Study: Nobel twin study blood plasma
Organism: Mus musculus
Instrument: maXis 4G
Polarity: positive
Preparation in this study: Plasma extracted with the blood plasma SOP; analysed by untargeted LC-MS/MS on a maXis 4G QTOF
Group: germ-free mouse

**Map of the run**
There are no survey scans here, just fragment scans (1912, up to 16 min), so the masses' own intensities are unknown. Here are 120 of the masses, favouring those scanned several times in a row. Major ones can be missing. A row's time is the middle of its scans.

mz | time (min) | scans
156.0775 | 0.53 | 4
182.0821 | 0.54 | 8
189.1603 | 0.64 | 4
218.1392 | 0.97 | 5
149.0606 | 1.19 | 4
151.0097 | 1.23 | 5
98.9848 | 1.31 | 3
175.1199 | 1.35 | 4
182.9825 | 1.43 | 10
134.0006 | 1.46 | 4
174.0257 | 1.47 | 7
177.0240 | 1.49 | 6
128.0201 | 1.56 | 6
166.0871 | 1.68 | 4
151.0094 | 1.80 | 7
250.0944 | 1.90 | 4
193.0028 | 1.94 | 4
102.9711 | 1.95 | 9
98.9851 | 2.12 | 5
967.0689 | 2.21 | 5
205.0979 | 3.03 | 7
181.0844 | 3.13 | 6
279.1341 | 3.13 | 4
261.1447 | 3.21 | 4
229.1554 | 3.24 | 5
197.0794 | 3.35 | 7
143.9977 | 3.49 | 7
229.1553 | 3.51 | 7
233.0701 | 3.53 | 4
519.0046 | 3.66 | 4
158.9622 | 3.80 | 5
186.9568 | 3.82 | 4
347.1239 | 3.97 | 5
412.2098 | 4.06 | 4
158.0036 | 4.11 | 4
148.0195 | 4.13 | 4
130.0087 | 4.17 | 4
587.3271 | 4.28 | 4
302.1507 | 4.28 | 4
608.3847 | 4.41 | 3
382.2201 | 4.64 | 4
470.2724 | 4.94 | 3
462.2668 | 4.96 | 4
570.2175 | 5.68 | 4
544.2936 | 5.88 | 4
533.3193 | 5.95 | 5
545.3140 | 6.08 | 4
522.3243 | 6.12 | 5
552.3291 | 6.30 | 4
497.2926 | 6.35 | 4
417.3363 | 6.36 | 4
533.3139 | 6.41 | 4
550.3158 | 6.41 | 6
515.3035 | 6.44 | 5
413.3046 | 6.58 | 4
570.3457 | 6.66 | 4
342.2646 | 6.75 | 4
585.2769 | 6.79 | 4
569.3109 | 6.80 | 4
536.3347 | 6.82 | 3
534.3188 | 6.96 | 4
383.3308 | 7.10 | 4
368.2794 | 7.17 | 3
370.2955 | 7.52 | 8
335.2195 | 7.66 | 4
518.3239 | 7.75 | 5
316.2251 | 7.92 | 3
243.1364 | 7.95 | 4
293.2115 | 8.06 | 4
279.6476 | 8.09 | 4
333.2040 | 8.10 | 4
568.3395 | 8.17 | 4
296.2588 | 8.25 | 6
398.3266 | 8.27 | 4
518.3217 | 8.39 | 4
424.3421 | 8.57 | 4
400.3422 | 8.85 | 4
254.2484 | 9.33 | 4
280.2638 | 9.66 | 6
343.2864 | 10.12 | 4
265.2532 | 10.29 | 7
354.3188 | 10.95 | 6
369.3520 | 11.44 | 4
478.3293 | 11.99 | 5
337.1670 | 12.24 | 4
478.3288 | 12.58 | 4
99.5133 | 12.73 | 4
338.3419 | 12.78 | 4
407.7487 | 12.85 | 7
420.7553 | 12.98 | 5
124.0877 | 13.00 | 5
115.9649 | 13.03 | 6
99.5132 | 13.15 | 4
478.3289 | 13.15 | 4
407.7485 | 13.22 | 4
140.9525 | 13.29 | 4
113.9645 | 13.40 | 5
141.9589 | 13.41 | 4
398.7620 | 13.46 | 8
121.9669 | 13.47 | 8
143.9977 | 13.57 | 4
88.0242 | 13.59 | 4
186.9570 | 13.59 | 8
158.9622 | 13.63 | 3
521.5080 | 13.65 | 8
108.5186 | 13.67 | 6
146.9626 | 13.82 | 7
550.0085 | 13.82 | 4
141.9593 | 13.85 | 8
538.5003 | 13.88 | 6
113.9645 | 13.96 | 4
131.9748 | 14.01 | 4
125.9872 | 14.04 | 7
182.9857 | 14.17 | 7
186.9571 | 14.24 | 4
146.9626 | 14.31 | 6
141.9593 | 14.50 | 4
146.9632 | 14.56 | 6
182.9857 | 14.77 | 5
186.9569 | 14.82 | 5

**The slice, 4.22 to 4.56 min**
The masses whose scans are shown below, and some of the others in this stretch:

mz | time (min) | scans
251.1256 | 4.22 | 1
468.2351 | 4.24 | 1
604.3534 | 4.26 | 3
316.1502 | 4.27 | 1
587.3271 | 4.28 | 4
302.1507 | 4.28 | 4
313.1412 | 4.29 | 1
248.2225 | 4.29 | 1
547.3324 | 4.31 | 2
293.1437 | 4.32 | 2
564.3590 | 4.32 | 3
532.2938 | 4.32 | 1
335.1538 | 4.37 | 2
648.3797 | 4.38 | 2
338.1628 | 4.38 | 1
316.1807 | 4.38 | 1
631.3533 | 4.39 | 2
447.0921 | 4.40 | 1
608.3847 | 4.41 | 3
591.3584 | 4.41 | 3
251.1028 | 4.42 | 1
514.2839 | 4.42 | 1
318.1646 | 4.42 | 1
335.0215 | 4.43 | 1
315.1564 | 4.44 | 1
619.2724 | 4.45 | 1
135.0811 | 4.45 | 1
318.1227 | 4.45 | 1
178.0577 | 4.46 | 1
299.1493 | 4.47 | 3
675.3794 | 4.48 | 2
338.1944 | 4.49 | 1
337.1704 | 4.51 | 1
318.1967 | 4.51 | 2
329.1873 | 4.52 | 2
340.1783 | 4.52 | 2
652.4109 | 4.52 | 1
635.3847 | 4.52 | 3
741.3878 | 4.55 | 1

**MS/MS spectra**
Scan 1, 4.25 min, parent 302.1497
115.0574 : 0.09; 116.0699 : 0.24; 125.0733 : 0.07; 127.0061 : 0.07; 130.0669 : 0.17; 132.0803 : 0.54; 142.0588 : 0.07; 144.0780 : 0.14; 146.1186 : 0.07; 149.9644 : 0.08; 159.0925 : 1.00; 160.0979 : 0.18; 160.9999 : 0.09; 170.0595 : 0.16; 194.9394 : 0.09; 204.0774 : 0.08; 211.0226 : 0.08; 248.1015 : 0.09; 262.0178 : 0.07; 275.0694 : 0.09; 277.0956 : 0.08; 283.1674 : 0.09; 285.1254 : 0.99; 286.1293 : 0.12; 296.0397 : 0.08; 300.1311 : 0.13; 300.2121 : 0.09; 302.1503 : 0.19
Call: Likely trp-pro, NC(Cc1c[nH]c2ccccc12)C(=O)N1CCCC1C(=O)O or a close isomer (C16H19N3O3, [M+H]+). (p = 0.74). Likely class: Carboxylic acids and derivatives.
Peak formulas, by exact mass:
- 302.1503 precursor
- 285.1254 C16H17N2O3+
- 204.0774 C10H10N3O2+
- 159.0925 C10H11N2+
- 144.0780 C5H10N3O2+
Candidates for C16H19N3O3 [M+H]+, with the chance of each:
- trp-pro, NC(Cc1c[nH]c2ccccc12)C(=O)N1CCCC1C(=O)O (45%)
- NC(Cc1cc2ccccc2[nH]1)C(=O)N1CCCC1C(=O)O (5%)
- not listed (50%)

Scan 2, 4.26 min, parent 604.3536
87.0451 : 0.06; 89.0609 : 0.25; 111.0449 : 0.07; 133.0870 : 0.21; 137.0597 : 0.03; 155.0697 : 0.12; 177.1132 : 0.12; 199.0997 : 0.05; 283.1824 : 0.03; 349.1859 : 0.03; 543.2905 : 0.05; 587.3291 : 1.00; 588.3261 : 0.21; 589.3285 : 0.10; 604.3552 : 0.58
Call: The ion is C26H54NO14+. (p = 0.96).
Peak formulas, by exact mass:
- 604.3552 precursor
- 588.3261 C25H50NO14+
- 587.3291 C26H51O14+
- 177.1132 C8H17O4+
- 133.0870 C6H13O3+
- 111.0449 C6H7O2+
- 89.0609 C4H9O2+
- 87.0451 C4H7O2+

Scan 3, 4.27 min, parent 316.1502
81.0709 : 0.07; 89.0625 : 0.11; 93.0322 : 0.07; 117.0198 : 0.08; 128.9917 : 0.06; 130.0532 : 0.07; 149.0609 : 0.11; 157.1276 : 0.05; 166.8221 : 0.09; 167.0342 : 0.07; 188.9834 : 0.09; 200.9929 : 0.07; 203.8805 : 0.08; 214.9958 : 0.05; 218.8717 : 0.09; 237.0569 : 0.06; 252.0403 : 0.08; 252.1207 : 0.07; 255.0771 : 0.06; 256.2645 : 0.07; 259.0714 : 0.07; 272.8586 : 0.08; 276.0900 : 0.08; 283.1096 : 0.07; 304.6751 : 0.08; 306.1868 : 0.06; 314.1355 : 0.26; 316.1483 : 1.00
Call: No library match. No confident formula. By mass alone: 81.0709 C6H9+.

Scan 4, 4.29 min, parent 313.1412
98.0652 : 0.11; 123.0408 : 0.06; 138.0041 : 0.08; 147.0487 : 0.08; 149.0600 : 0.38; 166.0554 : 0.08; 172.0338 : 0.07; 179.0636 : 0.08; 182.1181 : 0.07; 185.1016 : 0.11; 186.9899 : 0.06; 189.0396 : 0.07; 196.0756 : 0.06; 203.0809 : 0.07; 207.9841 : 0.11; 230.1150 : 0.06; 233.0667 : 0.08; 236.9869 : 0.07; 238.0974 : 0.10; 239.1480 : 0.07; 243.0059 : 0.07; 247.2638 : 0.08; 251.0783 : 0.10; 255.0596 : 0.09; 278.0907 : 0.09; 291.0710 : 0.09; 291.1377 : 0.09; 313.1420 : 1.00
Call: Ion formula probably C17H22NaO4+. Another ion of the same compound would help confirm this.

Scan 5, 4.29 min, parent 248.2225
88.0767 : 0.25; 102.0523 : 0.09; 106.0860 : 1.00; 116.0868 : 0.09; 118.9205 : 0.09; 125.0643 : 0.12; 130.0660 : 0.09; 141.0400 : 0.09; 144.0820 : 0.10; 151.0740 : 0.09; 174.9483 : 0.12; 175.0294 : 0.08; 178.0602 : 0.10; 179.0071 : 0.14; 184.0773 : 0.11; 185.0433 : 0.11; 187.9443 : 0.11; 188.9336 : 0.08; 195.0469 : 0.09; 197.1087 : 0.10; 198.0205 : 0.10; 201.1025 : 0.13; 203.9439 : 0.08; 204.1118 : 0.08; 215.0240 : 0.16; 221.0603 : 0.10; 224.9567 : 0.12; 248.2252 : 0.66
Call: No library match. No confident formula. By mass alone: 106.0860 C4H12NO2+, 88.0767 C4H10NO+.

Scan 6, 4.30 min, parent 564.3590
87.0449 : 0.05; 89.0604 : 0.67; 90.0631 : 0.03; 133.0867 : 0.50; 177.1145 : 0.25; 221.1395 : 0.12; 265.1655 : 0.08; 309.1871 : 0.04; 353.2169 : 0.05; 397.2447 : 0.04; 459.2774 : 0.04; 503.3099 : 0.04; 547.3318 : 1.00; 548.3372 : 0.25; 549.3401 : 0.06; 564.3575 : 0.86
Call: [M+NH4]+ of C24H50O13. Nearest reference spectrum dodecaethylene glycol, OCCOCCOCCOCCOCCOCCOCCOCCOCCOCCOCCOCCO; the fit is partial, so an isomer is as likely.
Peak formulas, by exact mass:
- 564.3575 precursor
- 547.3318 C24H51O13+
- 309.1871 C21H25O2+
- 265.1655 C12H25O6+
- 221.1395 C10H21O5+
- 133.0867 C6H13O3+
- 89.0604 C4H9O2+
- 87.0449 C4H7O2+

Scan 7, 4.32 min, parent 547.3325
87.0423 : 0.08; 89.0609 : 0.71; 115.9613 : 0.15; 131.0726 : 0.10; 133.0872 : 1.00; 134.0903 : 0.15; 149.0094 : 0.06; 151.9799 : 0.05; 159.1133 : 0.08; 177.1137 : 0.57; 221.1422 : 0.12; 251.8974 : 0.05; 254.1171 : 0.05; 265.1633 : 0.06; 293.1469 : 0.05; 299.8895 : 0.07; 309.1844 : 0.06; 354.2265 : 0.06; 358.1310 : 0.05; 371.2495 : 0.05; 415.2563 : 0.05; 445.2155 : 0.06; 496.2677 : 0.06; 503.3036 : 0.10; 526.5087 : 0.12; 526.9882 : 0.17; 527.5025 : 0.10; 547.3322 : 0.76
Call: Comes out with scan 6, and together they fit one molecule, C24H50O13, as [M+NH4]+ there and [M+H]+ here. Likely dodecaethylene glycol, OCCOCCOCCOCCOCCOCCOCCOCCOCCOCCOCCOCCO (C24H50O13, [M+H]+). (p = 0.82).
Peak formulas, by exact mass:
- 547.3322 precursor
- 415.2563 C18H39O10+ (piece *OCCOCCOCCOCCOCCOCCOCCOCCOCCO)
- 177.1137 C8H17O4+ (piece *CCOCCOCCOCCO)
- 149.0094 C4H5O6+
- 133.0872 C6H13O3+ (piece *CCOCCOCCO)
- 89.0609 C4H9O2+ (piece *CCOCCO)
Candidates for C24H50O13 [M+H]+, with the chance of each:
- dodecaethylene glycol, OCCOCCOCCOCCOCCOCCOCCOCCOCCOCCOCCOCCO (82%)
- OCCOCCOCCOCCOCCOCCCCOCCOCCOCCOCCOCCOO (6%)
- not listed (12%)

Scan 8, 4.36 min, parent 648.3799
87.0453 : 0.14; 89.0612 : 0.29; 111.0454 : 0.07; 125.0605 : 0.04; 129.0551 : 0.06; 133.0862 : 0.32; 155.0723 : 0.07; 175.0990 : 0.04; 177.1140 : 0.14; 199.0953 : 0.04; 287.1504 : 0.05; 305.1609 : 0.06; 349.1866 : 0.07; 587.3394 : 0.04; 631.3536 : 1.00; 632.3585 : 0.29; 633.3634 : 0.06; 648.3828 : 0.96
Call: Ion C28H58NO15+, likely [M+NH4]+ of C28H54O15; structure open. (p = 0.92).
Peak formulas, by exact mass:
- 648.3828 precursor
- 631.3536 C28H55O15+
- 349.1866 C16H29O8+
- 305.1609 C14H25O7+
- 287.1504 C14H23O6+
- 133.0862 C6H13O3+
- 129.0551 C6H9O3+
- 125.0605 C7H9O2+
- 111.0454 C6H7O2+
- 87.0453 C4H7O2+
Candidates for C28H54O15 [M+NH4]+, with the chance of each:
- OCCOCCOCCOCCOCCOCCOC1COC2C(OCCOCCOCCOCCOCCO)COC12 (in silico) (8%)
- O=C(O)CCCCC(=O)OCCOCCOCCOCCOCCOCCOCCOCCOCCOCCOCCO (5%)
- not listed (87%)

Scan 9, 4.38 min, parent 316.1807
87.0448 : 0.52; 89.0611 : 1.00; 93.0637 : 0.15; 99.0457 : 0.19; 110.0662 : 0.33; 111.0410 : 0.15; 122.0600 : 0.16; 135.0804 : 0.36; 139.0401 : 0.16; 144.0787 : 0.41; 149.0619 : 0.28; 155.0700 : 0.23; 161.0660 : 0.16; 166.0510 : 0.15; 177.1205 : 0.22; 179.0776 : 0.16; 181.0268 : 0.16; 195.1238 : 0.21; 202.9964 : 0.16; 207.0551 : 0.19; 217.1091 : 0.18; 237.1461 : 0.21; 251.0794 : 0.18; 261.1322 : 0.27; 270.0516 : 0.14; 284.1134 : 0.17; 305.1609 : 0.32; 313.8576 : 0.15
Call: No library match. No confident formula. By mass alone: 87.0448 C4H7O2+.

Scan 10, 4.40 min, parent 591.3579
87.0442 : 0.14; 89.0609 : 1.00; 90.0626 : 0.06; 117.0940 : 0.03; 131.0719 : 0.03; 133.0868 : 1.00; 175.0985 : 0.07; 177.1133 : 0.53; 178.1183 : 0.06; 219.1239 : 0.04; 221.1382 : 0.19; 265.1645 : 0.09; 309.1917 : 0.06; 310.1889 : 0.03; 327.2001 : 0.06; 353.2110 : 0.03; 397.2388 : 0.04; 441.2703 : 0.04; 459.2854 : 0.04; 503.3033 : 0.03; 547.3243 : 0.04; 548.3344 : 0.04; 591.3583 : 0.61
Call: Tentative: HO-PEG13-OH (C26H54O14, [M+H]+), OCCOCCOCCOCCOCCOCCOCCOCCOCCOCCOCCOCCOCCO, or a close isomer.
Peak formulas, by exact mass:
- 591.3583 precursor
- 265.1645 C12H25O6+
- 221.1382 C10H21O5+
- 177.1133 C8H17O4+
- 133.0868 C6H13O3+
- 89.0609 C4H9O2+
- 87.0442 C4H7O2+

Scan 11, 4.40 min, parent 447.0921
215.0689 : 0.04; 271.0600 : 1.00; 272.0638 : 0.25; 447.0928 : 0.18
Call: Ion C21H19O11+, likely [M+H]+ of C21H18O11; structure open. A better scan would help confirm this. (p = 0.93).
Peak formulas, by exact mass:
- 447.0928 precursor
- 271.0600 C15H11O5+
Candidates for C21H18O11 [M+H]+, with the chance of each:
- O=C(O)C1OC(Oc2cc(O)c3c(=O)c(-c4ccc(O)cc4)coc3c2)C(O)C(O)C1O (15%)
- not listed (85%)

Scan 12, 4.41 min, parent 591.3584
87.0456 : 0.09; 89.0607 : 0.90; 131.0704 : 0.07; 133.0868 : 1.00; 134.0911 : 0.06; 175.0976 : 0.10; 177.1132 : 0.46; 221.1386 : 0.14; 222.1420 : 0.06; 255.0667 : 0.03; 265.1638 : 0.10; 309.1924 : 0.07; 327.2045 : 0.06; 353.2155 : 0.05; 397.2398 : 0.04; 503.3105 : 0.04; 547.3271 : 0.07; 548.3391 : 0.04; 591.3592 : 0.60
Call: Tentative: HO-PEG13-OH (C26H54O14, [M+H]+), OCCOCCOCCOCCOCCOCCOCCOCCOCCOCCOCCOCCOCCO, or a close isomer.
Peak formulas, by exact mass:
- 591.3592 precursor
- 221.1386 C10H21O5+
- 177.1132 C8H17O4+
- 175.0976 C8H15O4+
- 133.0868 C6H13O3+
- 131.0704 C6H11O3+
- 89.0607 C4H9O2+

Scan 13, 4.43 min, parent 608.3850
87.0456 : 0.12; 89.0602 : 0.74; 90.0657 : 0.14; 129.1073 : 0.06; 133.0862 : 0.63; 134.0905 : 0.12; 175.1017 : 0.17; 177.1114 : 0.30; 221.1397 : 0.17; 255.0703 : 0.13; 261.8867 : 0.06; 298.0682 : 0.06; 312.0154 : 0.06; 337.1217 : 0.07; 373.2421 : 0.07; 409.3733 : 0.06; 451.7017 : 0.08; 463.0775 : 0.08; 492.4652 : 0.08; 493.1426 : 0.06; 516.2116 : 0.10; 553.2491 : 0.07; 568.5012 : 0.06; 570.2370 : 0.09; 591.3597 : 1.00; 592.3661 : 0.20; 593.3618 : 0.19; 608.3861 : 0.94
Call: Elutes with scan 10, and together they fit one molecule, C26H54O14, as [M+H]+ there and [M+NH4]+ here. C26H54O14, seen as [M+NH4]+; assigned to HO-PEG13-OH, OCCOCCOCCOCCOCCOCCOCCOCCOCCOCCOCCOCCOCCO. (p = 1.00). Likely class: Organooxygen compounds.
Peak formulas, by exact mass:
- 608.3861 precursor
- 591.3597 C26H55O14+
- 221.1397 C10H21O5+ (piece *CCOCCOCCOCCOCCO)
- 133.0862 C6H13O3+ (piece *CCOCCOCCO)
- 89.0602 C4H9O2+ (piece *CCOCCO)
Candidates for C26H54O14 [M+NH4]+, with the chance of each:
- HO-PEG13-OH, OCCOCCOCCOCCOCCOCCOCCOCCOCCOCCOCCOCCOCCO (100%)
- not listed (0%)

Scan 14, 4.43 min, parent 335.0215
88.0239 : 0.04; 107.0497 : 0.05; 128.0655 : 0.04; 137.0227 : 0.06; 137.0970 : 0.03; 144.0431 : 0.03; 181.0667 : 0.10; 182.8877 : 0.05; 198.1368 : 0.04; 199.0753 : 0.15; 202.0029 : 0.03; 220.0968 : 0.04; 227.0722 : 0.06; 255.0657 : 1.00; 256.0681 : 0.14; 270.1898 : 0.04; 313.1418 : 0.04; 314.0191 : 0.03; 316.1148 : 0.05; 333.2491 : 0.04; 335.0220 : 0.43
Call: Ion C15H11O7S+, likely [M+H]+ of C15H10O7S; structure open. (p = 0.77).
Peak formulas, by exact mass:
- 335.0220 precursor
- 255.0657 C15H11O4+
- 227.0722 C14H11O3+
- 199.0753 C13H11O2+
- 107.0497 C7H7O+
Candidates for C15H10O7S [M+H]+, with the chance of each:
- Daidzein 4'-sulfate, O=c1c(-c2ccc(OS(=O)(=O)O)cc2)coc2cc(O)ccc12 (14%)
- [3-(4-hydroxyphenyl)-4-oxochromen-7-yl] hydrogen sulfate, O=c1c(-c2ccc(O)cc2)coc2cc(OS(=O)(=O)O)ccc12 (6%)
- not listed (80%)

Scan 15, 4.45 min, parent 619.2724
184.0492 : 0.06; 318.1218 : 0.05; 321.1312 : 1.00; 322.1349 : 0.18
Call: Ion formula probably C33H39N4O8+. Another ion of the same compound would help confirm this. (p = 0.55).
Peak formulas, by exact mass:
- 321.1312 C12H21N2O8+

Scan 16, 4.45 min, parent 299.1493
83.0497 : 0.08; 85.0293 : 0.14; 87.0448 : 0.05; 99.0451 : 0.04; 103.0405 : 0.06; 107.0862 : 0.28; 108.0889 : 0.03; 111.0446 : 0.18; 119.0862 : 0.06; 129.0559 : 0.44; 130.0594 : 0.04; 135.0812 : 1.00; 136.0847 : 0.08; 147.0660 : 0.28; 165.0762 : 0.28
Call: Ion C15H23O6+, likely [M+H]+ of C15H22O6; structure open. (p = 0.97).
Peak formulas, by exact mass:
- 165.0762 C6H13O5+
- 147.0660 C6H11O4+
- 135.0812 C9H11O+
- 129.0559 C6H9O3+
- 119.0862 C9H11+
- 111.0446 C6H7O2+
- 107.0862 C8H11+
- 87.0448 C4H7O2+
- 85.0293 C4H5O2+
- 83.0497 C5H7O+
Candidates for C15H22O6 [M+H]+, with the chance of each:
- Cc1ccc(C2OCC(O)C(C(O)C(O)CO)O2)cc1C (17%)
- Cc1ccc(C2OC(CO)C(O)C(C(O)CO)O2)cc1C (8%)
- Cc1ccc(C2OCC(O)C(C(O)C(O)CO)O2)c(C)c1 (6%)
- not listed (69%)

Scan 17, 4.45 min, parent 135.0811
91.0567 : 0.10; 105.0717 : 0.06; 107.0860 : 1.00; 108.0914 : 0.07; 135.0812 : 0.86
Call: The ion is C9H11O+. Possibly formed in the source. (p = 0.90).
Peak formulas, by exact mass:
- 135.0812 precursor
- 107.0860 C8H11+

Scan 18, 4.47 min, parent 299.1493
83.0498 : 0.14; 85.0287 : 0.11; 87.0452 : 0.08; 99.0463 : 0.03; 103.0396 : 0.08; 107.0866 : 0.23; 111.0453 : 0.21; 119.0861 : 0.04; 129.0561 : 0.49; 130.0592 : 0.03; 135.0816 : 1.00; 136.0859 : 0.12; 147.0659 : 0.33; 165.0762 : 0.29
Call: Ion C15H23O6+, likely [M+H]+ of C15H22O6; structure open. (p = 0.94).
Peak formulas, by exact mass:
- 165.0762 C6H13O5+
- 147.0659 C6H11O4+
- 135.0816 C9H11O+
- 129.0561 C6H9O3+
- 119.0861 C9H11+
- 111.0453 C6H7O2+
- 107.0866 C8H11+
- 103.0396 C4H7O3+
- 87.0452 C4H7O2+
- 85.0287 C4H5O2+
- 83.0498 C5H7O+
Candidates for C15H22O6 [M+H]+, with the chance of each:
- Cc1ccc(C2OCC(O)C(C(O)C(O)CO)O2)cc1C (14%)
- Cc1ccc(C2OC(CO)C(O)C(C(O)CO)O2)cc1C (11%)
- Cc1ccc(C2OCC(O)C(C(O)C(O)CO)O2)c(C)c1 (5%)
- not listed (70%)

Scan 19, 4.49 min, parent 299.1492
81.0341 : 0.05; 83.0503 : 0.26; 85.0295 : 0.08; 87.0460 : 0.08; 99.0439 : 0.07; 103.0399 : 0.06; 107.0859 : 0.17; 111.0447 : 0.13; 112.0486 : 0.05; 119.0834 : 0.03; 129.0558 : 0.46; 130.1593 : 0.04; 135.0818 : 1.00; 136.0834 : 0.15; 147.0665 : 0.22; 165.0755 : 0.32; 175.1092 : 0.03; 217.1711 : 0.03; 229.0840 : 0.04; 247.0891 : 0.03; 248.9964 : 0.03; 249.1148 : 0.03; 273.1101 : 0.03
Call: Ion C15H23O6+, likely [M+H]+ of C15H22O6; structure open. (p = 0.94).
Peak formulas, by exact mass:
- 147.0665 C6H11O4+
- 135.0818 C9H11O+
- 129.0558 C6H9O3+
- 111.0447 C6H7O2+
- 107.0859 C8H11+
- 103.0399 C4H7O3+
- 99.0439 C5H7O2+
- 85.0295 C4H5O2+
- 83.0503 C5H7O+
- 81.0341 C5H5O+
Candidates for C15H22O6 [M+H]+, with the chance of each:
- Cc1ccc(C2OCC(O)C(C(O)C(O)CO)O2)cc1C (17%)
- Cc1ccc(C2OC(CO)C(O)C(C(O)CO)O2)cc1C (8%)
- Cc1ccc(C2OCC(O)C(C(O)C(O)CO)O2)c(C)c1 (6%)
- not listed (69%)

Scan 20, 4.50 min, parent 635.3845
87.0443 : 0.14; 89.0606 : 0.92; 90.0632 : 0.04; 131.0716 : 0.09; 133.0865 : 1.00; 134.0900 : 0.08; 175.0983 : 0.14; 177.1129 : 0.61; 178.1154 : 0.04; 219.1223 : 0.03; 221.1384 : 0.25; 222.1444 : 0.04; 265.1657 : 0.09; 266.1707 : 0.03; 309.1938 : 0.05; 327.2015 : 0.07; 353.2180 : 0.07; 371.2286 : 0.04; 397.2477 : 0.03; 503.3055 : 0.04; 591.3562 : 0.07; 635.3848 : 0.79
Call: Tentatively HO-PEG14-OH, OCCOCCOCCOCCOCCOCCOCCOCCOCCOCCOCCOCCOCCOCCO (C28H58O15, [M+H]+). (p = 0.67). Likely class: Organooxygen compounds.
Peak formulas, by exact mass:
- 635.3848 precursor
- 353.2180 C16H33O8+
- 327.2015 C14H31O8+
- 309.1938 C14H29O7+
- 265.1657 C12H25O6+
- 221.1384 C10H21O5+
- 177.1129 C8H17O4+
- 133.0865 C6H13O3+
- 131.0716 C6H11O3+
- 89.0606 C4H9O2+
- 87.0443 C4H7O2+
Candidates for C28H58O15 [M+H]+, with the chance of each:
- HO-PEG14-OH, OCCOCCOCCOCCOCCOCCOCCOCCOCCOCCOCCOCCOCCOCCO (67%)
- not listed (33%)

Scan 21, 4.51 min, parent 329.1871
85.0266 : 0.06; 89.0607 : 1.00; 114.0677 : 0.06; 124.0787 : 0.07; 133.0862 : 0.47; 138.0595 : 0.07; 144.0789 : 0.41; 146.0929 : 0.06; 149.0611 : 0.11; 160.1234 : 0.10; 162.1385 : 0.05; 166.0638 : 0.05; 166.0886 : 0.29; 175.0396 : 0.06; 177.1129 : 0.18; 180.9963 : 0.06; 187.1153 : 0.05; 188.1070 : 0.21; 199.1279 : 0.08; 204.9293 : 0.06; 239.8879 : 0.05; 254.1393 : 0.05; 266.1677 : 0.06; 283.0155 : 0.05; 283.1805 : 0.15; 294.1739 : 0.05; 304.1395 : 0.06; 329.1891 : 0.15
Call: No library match. No confident formula. By mass alone: 89.0607 C4H9O2+.

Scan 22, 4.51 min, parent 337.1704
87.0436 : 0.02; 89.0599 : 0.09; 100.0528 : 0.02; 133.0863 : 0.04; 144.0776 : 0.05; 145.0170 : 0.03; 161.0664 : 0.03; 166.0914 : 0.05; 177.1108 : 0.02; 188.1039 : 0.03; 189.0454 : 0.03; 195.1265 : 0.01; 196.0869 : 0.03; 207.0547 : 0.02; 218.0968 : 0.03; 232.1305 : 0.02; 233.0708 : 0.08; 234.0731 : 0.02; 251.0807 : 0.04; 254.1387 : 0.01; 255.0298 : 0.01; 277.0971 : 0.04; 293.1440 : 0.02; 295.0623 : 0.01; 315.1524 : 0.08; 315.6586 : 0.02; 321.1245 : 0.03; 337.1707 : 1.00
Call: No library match. No confident formula. By mass alone: 89.0599 C4H9O2+, 87.0436 C4H7O2+.

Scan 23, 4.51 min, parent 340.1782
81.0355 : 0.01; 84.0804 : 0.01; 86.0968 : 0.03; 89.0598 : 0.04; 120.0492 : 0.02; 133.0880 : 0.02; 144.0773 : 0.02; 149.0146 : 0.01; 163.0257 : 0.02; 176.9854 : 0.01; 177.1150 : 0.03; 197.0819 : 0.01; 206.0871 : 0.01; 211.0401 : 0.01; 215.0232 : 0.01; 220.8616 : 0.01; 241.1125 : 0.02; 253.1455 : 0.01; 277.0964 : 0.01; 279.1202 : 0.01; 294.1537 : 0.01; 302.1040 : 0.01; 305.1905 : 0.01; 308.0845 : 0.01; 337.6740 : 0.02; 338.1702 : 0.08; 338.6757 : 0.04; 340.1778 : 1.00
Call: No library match. No confident formula. By mass alone: 144.0773 C5H10N3O2+, 89.0598 C4H9O2+, 86.0968 C5H12N+, 84.0804 C5H10N+.

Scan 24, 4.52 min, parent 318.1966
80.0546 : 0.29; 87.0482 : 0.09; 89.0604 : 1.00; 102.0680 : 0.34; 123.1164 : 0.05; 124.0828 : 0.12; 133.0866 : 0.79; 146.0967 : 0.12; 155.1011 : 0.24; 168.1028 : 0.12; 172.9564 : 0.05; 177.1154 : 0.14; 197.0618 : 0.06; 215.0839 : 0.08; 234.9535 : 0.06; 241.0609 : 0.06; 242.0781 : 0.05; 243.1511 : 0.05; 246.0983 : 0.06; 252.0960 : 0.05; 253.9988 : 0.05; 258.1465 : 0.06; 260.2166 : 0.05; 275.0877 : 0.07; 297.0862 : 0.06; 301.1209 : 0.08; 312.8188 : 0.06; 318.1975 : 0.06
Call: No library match. No confident formula. By mass alone: 146.0967 C10H12N+, 89.0604 C4H9O2+.

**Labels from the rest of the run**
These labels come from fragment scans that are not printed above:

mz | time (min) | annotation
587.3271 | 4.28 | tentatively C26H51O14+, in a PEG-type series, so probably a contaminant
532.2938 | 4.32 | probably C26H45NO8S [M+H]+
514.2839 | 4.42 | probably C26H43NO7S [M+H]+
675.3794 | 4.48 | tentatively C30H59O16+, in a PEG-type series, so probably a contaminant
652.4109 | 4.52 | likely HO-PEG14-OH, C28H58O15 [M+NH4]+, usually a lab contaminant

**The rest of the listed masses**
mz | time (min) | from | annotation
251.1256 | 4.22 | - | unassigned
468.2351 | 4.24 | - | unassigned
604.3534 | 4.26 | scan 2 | C26H54NO14+
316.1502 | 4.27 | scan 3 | unassigned
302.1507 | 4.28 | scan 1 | likely trp-pro or an isomer, C16H19N3O3 [M+H]+
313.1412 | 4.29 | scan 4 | tentatively C17H22NaO4+
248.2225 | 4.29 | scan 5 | unassigned
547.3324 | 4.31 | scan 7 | likely dodecaethylene glycol, C24H50O13 [M+H]+, usually a lab contaminant
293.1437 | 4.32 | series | likely an ethoxylated polymer, one of a series 44.026 Da apart in neutral mass
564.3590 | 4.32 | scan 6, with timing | probably [M+NH4]+ of the molecule that gives 547.3324 (likely dodecaethylene glycol), usually a lab contaminant
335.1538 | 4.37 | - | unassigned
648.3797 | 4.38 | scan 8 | probably C28H54O15 [M+NH4]+
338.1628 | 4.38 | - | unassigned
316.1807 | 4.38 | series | likely an ethoxylated polymer, one of a series 44.026 Da apart in neutral mass
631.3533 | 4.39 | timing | probably [M+H]+ of the molecule that gives 648.3797 (C28H54O15)
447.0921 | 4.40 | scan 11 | probably C21H18O11 [M+H]+
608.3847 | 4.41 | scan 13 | HO-PEG13-OH, C26H54O14 [M+NH4]+, usually a lab contaminant
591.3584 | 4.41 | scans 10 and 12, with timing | probably [M+H]+ of the molecule that gives 608.3847 (HO-PEG13-OH), usually a lab contaminant
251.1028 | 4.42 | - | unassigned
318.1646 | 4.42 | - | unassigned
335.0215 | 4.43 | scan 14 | probably C15H10O7S [M+H]+
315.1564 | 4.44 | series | likely an ethoxylated polymer, one of a series 44.026 Da apart in neutral mass
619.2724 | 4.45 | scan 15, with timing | tentatively C33H39N4O8+, though it may just be [2M+Na]+ of the molecule that gives 299.1493 (C15H22O6)
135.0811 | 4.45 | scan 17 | probably C9H11O+
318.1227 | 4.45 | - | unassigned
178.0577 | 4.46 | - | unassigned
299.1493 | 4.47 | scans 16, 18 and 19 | probably C15H22O6 [M+H]+
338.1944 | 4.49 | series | likely an ethoxylated polymer, one of a series 44.026 Da apart in neutral mass
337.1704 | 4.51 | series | likely an ethoxylated polymer, one of a series 44.026 Da apart in neutral mass
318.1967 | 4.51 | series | likely an ethoxylated polymer, one of a series 44.026 Da apart in neutral mass
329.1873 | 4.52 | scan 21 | unassigned
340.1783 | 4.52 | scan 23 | unassigned
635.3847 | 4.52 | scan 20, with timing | probably [M+H]+ of the molecule that gives 652.4109 (likely HO-PEG14-OH), usually a lab contaminant
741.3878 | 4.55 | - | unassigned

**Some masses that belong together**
- At 4.31 min, 2 masses probably come from one molecule, likely dodecaethylene glycol (C24H50O13), usually a lab contaminant: 547.3324 [M+H]+ and 564.3590 [M+NH4]+.
- At 4.38 min, 2 masses probably come from one molecule, C28H54O15: 648.3797 [M+NH4]+ and 631.3533 [M+H]+.
- At 4.41 min, 2 masses probably come from one molecule, HO-PEG13-OH (C26H54O14), usually a lab contaminant: 608.3847 [M+NH4]+ and 591.3584 [M+H]+.
- At 4.52 min, 2 masses probably come from one molecule, likely HO-PEG14-OH (C28H58O15), usually a lab contaminant: 652.4109 [M+NH4]+ and 635.3847 [M+H]+.